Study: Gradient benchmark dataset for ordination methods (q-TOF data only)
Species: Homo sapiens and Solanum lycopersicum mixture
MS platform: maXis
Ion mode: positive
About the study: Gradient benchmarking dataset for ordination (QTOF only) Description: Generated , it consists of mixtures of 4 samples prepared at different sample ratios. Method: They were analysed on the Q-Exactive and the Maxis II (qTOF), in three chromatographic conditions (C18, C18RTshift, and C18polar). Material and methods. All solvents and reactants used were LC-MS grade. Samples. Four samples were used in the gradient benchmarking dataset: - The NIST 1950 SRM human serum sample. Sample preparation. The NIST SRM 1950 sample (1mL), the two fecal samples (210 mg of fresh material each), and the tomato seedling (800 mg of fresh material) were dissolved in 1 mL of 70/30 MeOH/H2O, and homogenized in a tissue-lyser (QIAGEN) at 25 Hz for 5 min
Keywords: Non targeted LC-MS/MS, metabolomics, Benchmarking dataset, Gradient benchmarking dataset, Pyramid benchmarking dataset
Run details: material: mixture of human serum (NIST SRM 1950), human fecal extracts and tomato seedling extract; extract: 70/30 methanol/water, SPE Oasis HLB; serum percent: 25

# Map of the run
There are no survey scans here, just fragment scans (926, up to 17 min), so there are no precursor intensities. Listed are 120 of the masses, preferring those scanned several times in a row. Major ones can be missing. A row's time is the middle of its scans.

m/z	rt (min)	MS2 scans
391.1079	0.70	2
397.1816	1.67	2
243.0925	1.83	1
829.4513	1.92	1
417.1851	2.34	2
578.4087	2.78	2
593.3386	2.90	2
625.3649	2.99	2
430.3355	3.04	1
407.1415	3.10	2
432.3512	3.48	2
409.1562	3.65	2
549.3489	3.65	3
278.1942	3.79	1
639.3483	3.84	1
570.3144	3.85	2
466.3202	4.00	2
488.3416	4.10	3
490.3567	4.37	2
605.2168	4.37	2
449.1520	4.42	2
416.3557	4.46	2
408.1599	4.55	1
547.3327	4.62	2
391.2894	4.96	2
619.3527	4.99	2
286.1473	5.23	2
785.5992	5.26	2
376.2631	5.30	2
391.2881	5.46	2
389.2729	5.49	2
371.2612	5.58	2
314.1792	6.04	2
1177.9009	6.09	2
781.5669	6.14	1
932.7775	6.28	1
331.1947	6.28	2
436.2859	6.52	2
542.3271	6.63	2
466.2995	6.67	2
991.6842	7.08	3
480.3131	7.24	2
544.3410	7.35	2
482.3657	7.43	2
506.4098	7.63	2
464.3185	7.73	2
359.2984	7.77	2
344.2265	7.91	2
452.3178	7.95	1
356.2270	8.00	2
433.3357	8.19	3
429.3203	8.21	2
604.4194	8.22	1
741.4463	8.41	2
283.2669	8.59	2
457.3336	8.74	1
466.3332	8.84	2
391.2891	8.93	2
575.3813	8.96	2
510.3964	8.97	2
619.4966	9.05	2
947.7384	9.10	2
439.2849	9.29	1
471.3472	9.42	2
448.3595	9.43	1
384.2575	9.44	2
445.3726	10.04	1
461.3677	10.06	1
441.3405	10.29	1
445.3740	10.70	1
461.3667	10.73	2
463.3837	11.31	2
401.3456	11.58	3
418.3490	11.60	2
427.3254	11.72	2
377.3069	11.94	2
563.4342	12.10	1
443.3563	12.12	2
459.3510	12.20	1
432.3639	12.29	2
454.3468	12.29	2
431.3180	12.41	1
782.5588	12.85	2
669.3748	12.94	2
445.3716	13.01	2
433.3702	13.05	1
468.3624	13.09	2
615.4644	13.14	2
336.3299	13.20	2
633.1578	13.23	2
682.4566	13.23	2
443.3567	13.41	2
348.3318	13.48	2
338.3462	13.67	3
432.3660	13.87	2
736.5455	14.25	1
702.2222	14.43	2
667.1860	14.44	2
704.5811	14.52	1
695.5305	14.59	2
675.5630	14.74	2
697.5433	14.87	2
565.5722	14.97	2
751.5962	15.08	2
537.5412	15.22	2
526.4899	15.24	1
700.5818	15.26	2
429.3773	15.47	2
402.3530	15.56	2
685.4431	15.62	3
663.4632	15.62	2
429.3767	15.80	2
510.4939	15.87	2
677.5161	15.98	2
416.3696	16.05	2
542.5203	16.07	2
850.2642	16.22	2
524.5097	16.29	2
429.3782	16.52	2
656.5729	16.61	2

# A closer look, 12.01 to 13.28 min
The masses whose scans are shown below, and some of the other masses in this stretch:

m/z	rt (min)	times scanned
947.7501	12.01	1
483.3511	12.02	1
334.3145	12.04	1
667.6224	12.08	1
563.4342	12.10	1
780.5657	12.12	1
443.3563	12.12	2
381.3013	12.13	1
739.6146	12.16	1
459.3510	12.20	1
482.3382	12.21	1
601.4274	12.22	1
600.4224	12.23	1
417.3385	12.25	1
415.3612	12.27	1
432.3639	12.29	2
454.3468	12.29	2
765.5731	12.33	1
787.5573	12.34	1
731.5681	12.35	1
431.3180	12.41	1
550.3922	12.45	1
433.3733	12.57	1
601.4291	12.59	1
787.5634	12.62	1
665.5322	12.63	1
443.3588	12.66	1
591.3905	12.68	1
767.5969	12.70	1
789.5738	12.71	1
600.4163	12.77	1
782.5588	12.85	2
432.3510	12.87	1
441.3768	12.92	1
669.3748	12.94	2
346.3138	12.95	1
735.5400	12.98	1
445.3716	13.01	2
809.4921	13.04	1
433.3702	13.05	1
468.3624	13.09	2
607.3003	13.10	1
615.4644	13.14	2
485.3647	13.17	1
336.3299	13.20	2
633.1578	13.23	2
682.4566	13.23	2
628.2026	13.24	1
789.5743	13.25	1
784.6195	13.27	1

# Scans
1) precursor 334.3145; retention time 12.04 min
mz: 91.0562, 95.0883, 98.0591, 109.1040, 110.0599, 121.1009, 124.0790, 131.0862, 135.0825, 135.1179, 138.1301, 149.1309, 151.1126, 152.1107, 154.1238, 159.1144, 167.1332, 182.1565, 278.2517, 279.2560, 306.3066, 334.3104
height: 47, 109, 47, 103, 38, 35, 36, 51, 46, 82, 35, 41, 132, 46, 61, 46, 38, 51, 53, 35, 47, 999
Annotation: Composition C22H40NO+; not identified further. A better scan would help confirm this.

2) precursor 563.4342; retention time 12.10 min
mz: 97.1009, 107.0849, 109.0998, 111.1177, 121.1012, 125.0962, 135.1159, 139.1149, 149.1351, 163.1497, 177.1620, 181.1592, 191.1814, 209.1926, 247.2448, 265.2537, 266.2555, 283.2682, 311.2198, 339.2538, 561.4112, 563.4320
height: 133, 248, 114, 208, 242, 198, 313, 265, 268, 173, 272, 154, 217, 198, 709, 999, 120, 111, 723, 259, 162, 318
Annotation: Fragments with one fitting formula: 121.1012 C9H13+, 111.1177 C8H15+, 97.1009 C7H13+.

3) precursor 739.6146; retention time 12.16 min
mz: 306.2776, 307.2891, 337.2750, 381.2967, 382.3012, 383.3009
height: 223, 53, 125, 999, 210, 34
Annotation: Tentative composition C42H84NaO8+. A better scan would help confirm this.

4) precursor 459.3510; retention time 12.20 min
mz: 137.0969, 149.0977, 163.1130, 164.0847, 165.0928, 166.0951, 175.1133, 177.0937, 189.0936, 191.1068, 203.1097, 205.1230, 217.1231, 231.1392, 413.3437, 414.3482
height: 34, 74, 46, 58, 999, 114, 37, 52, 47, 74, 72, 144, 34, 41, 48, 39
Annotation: Composition C29H47O4+; not identified further. A better scan would help confirm this. Much of the strong signal is not assigned to this ion.

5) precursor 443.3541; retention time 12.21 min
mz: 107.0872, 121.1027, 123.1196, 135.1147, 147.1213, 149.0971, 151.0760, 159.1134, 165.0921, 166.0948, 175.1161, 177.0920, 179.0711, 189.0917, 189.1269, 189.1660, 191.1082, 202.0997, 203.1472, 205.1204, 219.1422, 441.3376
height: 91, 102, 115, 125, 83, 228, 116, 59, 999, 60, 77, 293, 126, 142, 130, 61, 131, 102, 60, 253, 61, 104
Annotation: Tentative composition C29H47O3+. A better scan would help confirm this. Confidence 0.89.
Annotated peaks: m/z 202.0997 C13H14O2+•; m/z 191.1082 C12H15O2+; m/z 189.0917 C12H13O2+; m/z 179.0711 C10H11O3+; m/z 177.0920 C11H13O2+; m/z 165.0921 C10H13O2+; m/z 151.0760 C9H11O2+; m/z 149.0971 C10H13O+

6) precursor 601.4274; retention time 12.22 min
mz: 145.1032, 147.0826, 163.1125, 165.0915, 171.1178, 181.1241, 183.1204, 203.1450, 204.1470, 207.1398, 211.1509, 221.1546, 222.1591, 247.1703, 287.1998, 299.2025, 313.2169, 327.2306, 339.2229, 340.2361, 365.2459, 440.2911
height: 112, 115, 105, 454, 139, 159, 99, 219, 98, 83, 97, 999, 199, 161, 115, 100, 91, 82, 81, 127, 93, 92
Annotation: Fragments with one fitting formula: 171.1178 C13H15+, 163.1125 C11H15O+.

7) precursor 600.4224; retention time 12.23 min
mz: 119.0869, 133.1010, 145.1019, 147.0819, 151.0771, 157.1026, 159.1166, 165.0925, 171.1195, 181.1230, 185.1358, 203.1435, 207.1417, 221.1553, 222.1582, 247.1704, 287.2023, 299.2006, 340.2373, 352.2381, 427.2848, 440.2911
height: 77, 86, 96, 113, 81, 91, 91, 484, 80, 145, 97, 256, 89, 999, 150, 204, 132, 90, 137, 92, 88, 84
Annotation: Fragments with one fitting formula: 165.0925 C10H13O2+, 157.1026 C12H13+, 145.1019 C11H13+, 133.1010 C10H13+.

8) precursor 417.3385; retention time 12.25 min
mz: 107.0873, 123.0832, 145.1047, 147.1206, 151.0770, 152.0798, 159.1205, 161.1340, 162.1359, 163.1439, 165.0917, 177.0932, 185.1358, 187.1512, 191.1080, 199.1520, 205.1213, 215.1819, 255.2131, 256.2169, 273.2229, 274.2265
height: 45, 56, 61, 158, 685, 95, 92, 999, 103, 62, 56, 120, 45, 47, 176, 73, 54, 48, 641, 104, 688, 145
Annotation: Tentative composition C27H45O3+. A better scan would help confirm this. Confidence 0.59.
Annotated peaks: m/z 273.2229 C19H29O+; m/z 191.1080 C12H15O2+; m/z 165.0917 C10H13O2+; m/z 161.1340 C12H17+; m/z 151.0770 C9H11O2+
Candidates for C27H44O3 [M+H]+, with the chance of each: Tigogenin, CC1CCC2(OC1)OC1CC3C4CCC5CC(O)CCC5(C)C4CCC3(C)C1C2C 20%; CC1CCC2(OC1)OC1CC3C4CCC5CCC(O)CC5(C)C4CCC3(C)C1C2C 9%; CC1=C(CCC(C)CO)OC2CC3C4CCC5CC(O)CCC5(C)C4CCC3(C)C12 5%; CC1CCC2(OC1)OC1CC3C4CCC5CCCCC5(C)C4CC(O)C3(C)C1C2C 4%; CC1COC2(CC3C(CC4C5CCC6CC(O)CCC6(C)C5CCC34C)O2)C(C)C1 3%; not listed 59%

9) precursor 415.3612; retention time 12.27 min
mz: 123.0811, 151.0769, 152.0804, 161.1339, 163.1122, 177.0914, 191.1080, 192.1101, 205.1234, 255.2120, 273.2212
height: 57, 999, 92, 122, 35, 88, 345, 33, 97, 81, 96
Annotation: Tentative composition C28H47O2+. Confidence 0.87. Likely class: Prenol lipids.
Annotated peaks: m/z 273.2212 C19H29O+; m/z 255.2120 C19H27+; m/z 205.1234 C13H17O2+; m/z 191.1080 C12H15O2+; m/z 177.0914 C11H13O2+; m/z 161.1339 C12H17+; m/z 151.0769 C9H11O2+; m/z 123.0811 C8H11O+
Candidates for C28H46O2 [M+H]+, with the chance of each: CC(C)=CCCC(C)CCCC(C)CCCC1(C)CCc2cc(O)c(C)c(C)c2O1 24%; CC(C)=CCCC(C)CCCC(C)CCCC1(C)CCc2c(C)c(O)cc(C)c2O1 13%; not listed 63%

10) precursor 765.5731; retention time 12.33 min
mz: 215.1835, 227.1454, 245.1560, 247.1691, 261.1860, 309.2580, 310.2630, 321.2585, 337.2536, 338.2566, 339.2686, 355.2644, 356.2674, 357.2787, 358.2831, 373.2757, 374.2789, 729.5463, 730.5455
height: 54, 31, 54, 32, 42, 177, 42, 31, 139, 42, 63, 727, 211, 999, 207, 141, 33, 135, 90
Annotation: Tentative composition C48H77O7+. Confidence 0.51.
Annotated peaks: m/z 729.5463 C48H73O5+ loss of 2 H2O; m/z 373.2757 C24H37O3+; m/z 357.2787 C24H37O2+; m/z 355.2644 C24H35O2+; m/z 339.2686 C24H35O+; m/z 337.2536 C24H33O+; m/z 309.2580 C23H33+; m/z 261.1860 C17H25O2+
Candidates for C48H76O7 [M+H]+, with the chance of each: CC(CCC(=O)OC1CCC2(C)C(CCC3C2CC(O)C2(C)C(C(C)CCC(=O)O)CCC32)C1)C1CCC2C3CCC4CC(O)CCC4(C)C3CC(=O)C12C 15%; not listed 85%

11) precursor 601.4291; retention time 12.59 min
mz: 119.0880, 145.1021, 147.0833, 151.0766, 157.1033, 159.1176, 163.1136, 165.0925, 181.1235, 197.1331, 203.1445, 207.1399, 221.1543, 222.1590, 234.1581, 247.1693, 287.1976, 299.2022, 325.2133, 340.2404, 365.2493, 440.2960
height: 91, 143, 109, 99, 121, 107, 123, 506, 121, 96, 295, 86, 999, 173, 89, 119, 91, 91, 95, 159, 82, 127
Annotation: Tentative composition C40H57O4+. Confidence 0.79.
Annotated peaks: m/z 440.2960 C28H40O4+•; m/z 365.2493 C25H33O2+; m/z 340.2404 C23H32O2+•; m/z 299.2022 C20H27O2+; m/z 247.1693 C16H23O2+; m/z 221.1543 C14H21O2+; m/z 203.1445 C14H19O+; m/z 197.1331 C15H17+; m/z 181.1235 C11H17O2+; m/z 165.0925 C10H13O2+; m/z 159.1176 C12H15+; m/z 151.0766 C9H11O2+; m/z 145.1021 C11H13+

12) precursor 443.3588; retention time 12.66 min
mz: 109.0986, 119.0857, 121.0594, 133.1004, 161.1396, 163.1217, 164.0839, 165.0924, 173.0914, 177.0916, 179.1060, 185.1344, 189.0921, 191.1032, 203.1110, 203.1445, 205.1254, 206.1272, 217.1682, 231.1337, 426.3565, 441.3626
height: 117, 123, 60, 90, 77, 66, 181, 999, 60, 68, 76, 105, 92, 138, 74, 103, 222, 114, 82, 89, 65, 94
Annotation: Fragments with one fitting formula: 165.0924 C10H13O2+, 119.0857 C9H11+. Candidate ion formulas, none certain: C26H51O3S+ 0.19.

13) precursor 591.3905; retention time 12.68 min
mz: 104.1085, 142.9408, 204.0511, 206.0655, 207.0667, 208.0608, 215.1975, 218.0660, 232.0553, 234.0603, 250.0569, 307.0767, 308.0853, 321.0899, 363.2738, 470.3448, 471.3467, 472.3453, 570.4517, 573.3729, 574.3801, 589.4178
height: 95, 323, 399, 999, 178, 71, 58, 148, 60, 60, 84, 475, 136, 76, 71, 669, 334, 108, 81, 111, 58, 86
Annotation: Unassigned.

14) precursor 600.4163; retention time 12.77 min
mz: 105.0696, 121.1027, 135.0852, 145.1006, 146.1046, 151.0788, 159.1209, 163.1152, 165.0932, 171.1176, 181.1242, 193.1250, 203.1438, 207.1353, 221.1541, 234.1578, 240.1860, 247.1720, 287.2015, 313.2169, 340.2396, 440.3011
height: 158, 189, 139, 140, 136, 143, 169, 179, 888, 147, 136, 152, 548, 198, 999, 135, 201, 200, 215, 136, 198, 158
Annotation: Fragments with one fitting formula: 171.1176 C13H15+, 105.0696 C8H9+.

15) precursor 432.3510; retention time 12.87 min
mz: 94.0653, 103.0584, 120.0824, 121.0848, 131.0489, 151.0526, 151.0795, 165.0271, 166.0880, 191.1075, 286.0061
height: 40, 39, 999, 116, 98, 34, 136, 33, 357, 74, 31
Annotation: Composition C27H46NO3+; not identified further. A better scan would help confirm this. Much of the strong signal is not assigned to this ion.

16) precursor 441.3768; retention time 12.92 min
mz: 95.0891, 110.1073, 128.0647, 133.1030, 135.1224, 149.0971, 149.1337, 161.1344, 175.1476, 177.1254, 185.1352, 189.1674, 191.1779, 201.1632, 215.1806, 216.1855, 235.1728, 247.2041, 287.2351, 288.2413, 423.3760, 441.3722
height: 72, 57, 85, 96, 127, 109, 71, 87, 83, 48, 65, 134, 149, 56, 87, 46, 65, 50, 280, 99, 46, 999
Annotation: Composition C30H49O2+; not identified further.

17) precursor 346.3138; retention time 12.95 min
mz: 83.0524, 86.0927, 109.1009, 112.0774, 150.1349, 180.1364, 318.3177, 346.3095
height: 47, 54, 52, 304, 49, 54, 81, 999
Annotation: Precursor loses CO to 318.3177. Fragments with one fitting formula: 109.1009 C8H13+.

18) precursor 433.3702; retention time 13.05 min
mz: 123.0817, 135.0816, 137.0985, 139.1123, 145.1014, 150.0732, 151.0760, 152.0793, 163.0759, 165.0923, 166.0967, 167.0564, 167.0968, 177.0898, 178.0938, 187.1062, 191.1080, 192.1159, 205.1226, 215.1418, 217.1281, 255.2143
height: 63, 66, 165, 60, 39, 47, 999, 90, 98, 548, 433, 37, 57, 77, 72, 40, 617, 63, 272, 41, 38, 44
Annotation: Candidate ion formulas, none certain: C28H49O3+ 0.59. The first would be C28H48O3 as [M+H]+. Under C28H49O3+: assigned product ions: 205.1226 C13H17O2+, 191.1080 C12H15O2+, 165.0923 C10H13O2+, 163.0759 C10H11O2+, 151.0760 C9H11O2+, 139.1123 C9H15O+, 135.0816 C9H11O+, 123.0817 C8H11O+.

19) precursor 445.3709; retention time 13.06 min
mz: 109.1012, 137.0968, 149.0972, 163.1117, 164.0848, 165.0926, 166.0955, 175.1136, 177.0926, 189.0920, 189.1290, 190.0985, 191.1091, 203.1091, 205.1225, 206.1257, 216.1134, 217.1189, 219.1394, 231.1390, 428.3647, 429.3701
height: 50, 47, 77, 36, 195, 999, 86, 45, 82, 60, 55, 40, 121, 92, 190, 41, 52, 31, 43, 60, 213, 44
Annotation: Composition C29H49O3+; not identified further. Confidence 0.98. Likely class: Prenol lipids. A better scan would help confirm this.
Annotated peaks: m/z 428.3647 C29H48O2+•; m/z 231.1390 C15H19O2+; m/z 219.1394 C14H19O2+; m/z 205.1225 C13H17O2+; m/z 189.1290 C13H17O+; m/z 189.0920 C12H13O2+; m/z 177.0926 C11H13O2+; m/z 165.0926 C10H13O2+; m/z 164.0848 C10H12O2+•; m/z 149.0972 C10H13O+; m/z 137.0968 C9H13O+; m/z 109.1012 C8H13+

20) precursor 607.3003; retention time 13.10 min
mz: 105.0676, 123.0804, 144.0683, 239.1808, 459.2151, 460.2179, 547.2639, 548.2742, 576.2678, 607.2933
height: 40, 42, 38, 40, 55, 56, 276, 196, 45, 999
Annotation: Tentative composition C36H39N4O5+. A better scan would help confirm this. Confidence 0.80.
Annotated peaks: m/z 607.2933 C36H39N4O5+ (precursor); m/z 547.2639 C35H35N2O4+ loss of CH4N2O; m/z 460.2179 C31H28N2O2+•; m/z 459.2151 C27H29N3O4+•; m/z 239.1808 C18H23+; m/z 144.0683 C9H8N2+•; m/z 123.0804 C8H11O+

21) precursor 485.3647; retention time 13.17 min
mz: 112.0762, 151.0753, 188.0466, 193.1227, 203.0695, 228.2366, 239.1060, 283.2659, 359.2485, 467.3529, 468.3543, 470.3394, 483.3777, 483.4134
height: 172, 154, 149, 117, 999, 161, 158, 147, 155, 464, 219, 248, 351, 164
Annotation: Precursor loses H2O to 467.3529. Fragments with one fitting formula: 112.0762 C6H10NO+.

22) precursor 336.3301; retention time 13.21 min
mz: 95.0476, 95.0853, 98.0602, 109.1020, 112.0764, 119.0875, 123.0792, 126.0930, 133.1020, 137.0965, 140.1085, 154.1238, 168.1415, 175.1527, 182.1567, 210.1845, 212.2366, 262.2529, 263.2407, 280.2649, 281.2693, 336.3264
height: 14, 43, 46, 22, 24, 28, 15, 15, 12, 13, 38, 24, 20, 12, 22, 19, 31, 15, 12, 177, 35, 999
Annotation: A weak lead: FA 18:2 amide of isobutylamine, C22H41NO, [M+H]+. A better scan would help confirm this. Confidence 0.69.
Annotated peaks: m/z 336.3264 C22H42NO+ (precursor); m/z 280.2649 C18H34NO+ loss of C4H8; m/z 262.2529 C18H32N+ loss of C4H10O; m/z 154.1238 C9H16NO+; m/z 140.1085 C8H14NO+; m/z 137.0965 C9H13O+; m/z 133.1020 C10H13+; m/z 112.0764 C6H10NO+; m/z 109.1020 C8H13+; m/z 98.0602 C5H8NO+; m/z 95.0853 C7H11+

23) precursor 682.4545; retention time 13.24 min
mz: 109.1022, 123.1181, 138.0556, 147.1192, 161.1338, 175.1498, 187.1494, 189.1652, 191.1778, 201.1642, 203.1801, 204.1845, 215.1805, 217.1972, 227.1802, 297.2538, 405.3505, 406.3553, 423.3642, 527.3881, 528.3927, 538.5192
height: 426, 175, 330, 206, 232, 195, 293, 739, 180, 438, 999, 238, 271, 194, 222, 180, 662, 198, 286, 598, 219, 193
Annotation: [M+H]+ of C44H59NO5; a weak lead is 7-Epizucchini factor A, CC1(COC(=O)c2ccccc2)CCC2(C)CCC3(C)C4=C(CCC3(C)C2C1)C1(C)CCC(OC(=O)c2ccc(N)cc2)C(C)(C)C1CC4O or something close to it. Confidence 0.51.
Annotated peaks: m/z 527.3881 C37H51O2+; m/z 423.3642 C30H47O+; m/z 227.1802 C17H23+; m/z 215.1805 C16H23+; m/z 203.1801 C15H23+; m/z 201.1642 C15H21+; m/z 189.1652 C14H21+; m/z 187.1494 C14H19+; m/z 175.1498 C13H19+; m/z 161.1338 C12H17+; m/z 138.0556 C7H8NO2+; m/z 123.1181 C9H15+; m/z 109.1022 C8H13+
Candidates for C44H59NO5 [M+H]+, with the chance of each: 7-Epizucchini factor A, CC1(COC(=O)c2ccccc2)CCC2(C)CCC3(C)C4=C(CCC3(C)C2C1)C1(C)CCC(OC(=O)c2ccc(N)cc2)C(C)(C)C1CC4O 30%; not listed 70%

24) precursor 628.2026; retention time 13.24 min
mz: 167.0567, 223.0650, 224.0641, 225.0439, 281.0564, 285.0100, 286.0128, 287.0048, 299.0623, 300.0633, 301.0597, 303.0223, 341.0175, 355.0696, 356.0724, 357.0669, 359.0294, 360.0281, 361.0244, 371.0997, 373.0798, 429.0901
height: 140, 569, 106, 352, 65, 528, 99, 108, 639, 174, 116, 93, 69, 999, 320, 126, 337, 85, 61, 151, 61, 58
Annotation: Reads as siloxane background ion. Confidence 0.95.

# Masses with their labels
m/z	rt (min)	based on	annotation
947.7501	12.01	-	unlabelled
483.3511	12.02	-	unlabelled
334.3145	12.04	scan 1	probably C22H40NO+
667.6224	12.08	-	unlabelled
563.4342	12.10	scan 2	unlabelled
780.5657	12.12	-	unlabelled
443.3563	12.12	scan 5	tentatively C29H47O3+
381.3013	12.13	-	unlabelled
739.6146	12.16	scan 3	tentatively C42H84NaO8+
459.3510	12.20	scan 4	probably C29H47O4+ (the spectrum may be mixed)
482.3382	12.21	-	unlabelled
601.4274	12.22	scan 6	unlabelled
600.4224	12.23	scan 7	unlabelled
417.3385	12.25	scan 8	tentatively C27H45O3+
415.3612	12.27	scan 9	tentatively C28H47O2+
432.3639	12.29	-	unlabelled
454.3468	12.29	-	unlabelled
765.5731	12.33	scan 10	tentatively C48H77O7+
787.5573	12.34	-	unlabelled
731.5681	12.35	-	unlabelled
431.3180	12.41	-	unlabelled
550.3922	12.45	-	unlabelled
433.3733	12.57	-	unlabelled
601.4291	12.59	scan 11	tentatively C40H57O4+
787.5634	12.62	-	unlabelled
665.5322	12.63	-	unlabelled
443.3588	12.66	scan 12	unlabelled
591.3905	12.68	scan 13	unlabelled
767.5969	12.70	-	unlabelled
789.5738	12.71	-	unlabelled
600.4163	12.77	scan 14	unlabelled
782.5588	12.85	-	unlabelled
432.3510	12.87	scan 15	probably C27H46NO3+ (the spectrum may be mixed)
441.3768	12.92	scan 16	probably C30H49O2+
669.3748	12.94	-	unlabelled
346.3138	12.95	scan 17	unlabelled
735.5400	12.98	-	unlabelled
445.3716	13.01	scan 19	probably C29H49O3+
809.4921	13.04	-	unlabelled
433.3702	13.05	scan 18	unlabelled
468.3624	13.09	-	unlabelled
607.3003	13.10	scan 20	tentatively C36H39N4O5+
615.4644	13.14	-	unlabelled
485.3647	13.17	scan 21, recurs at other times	unlabelled (perhaps background, or a peak's tail)
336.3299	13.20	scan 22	tentatively FA 18:2 amide of isobutylamine, C22H41NO [M+H]+
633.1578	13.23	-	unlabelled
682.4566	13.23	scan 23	tentatively 7-Epizucchini factor A or an isomer, C44H59NO5 [M+H]+
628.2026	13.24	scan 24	probably a siloxane background ion
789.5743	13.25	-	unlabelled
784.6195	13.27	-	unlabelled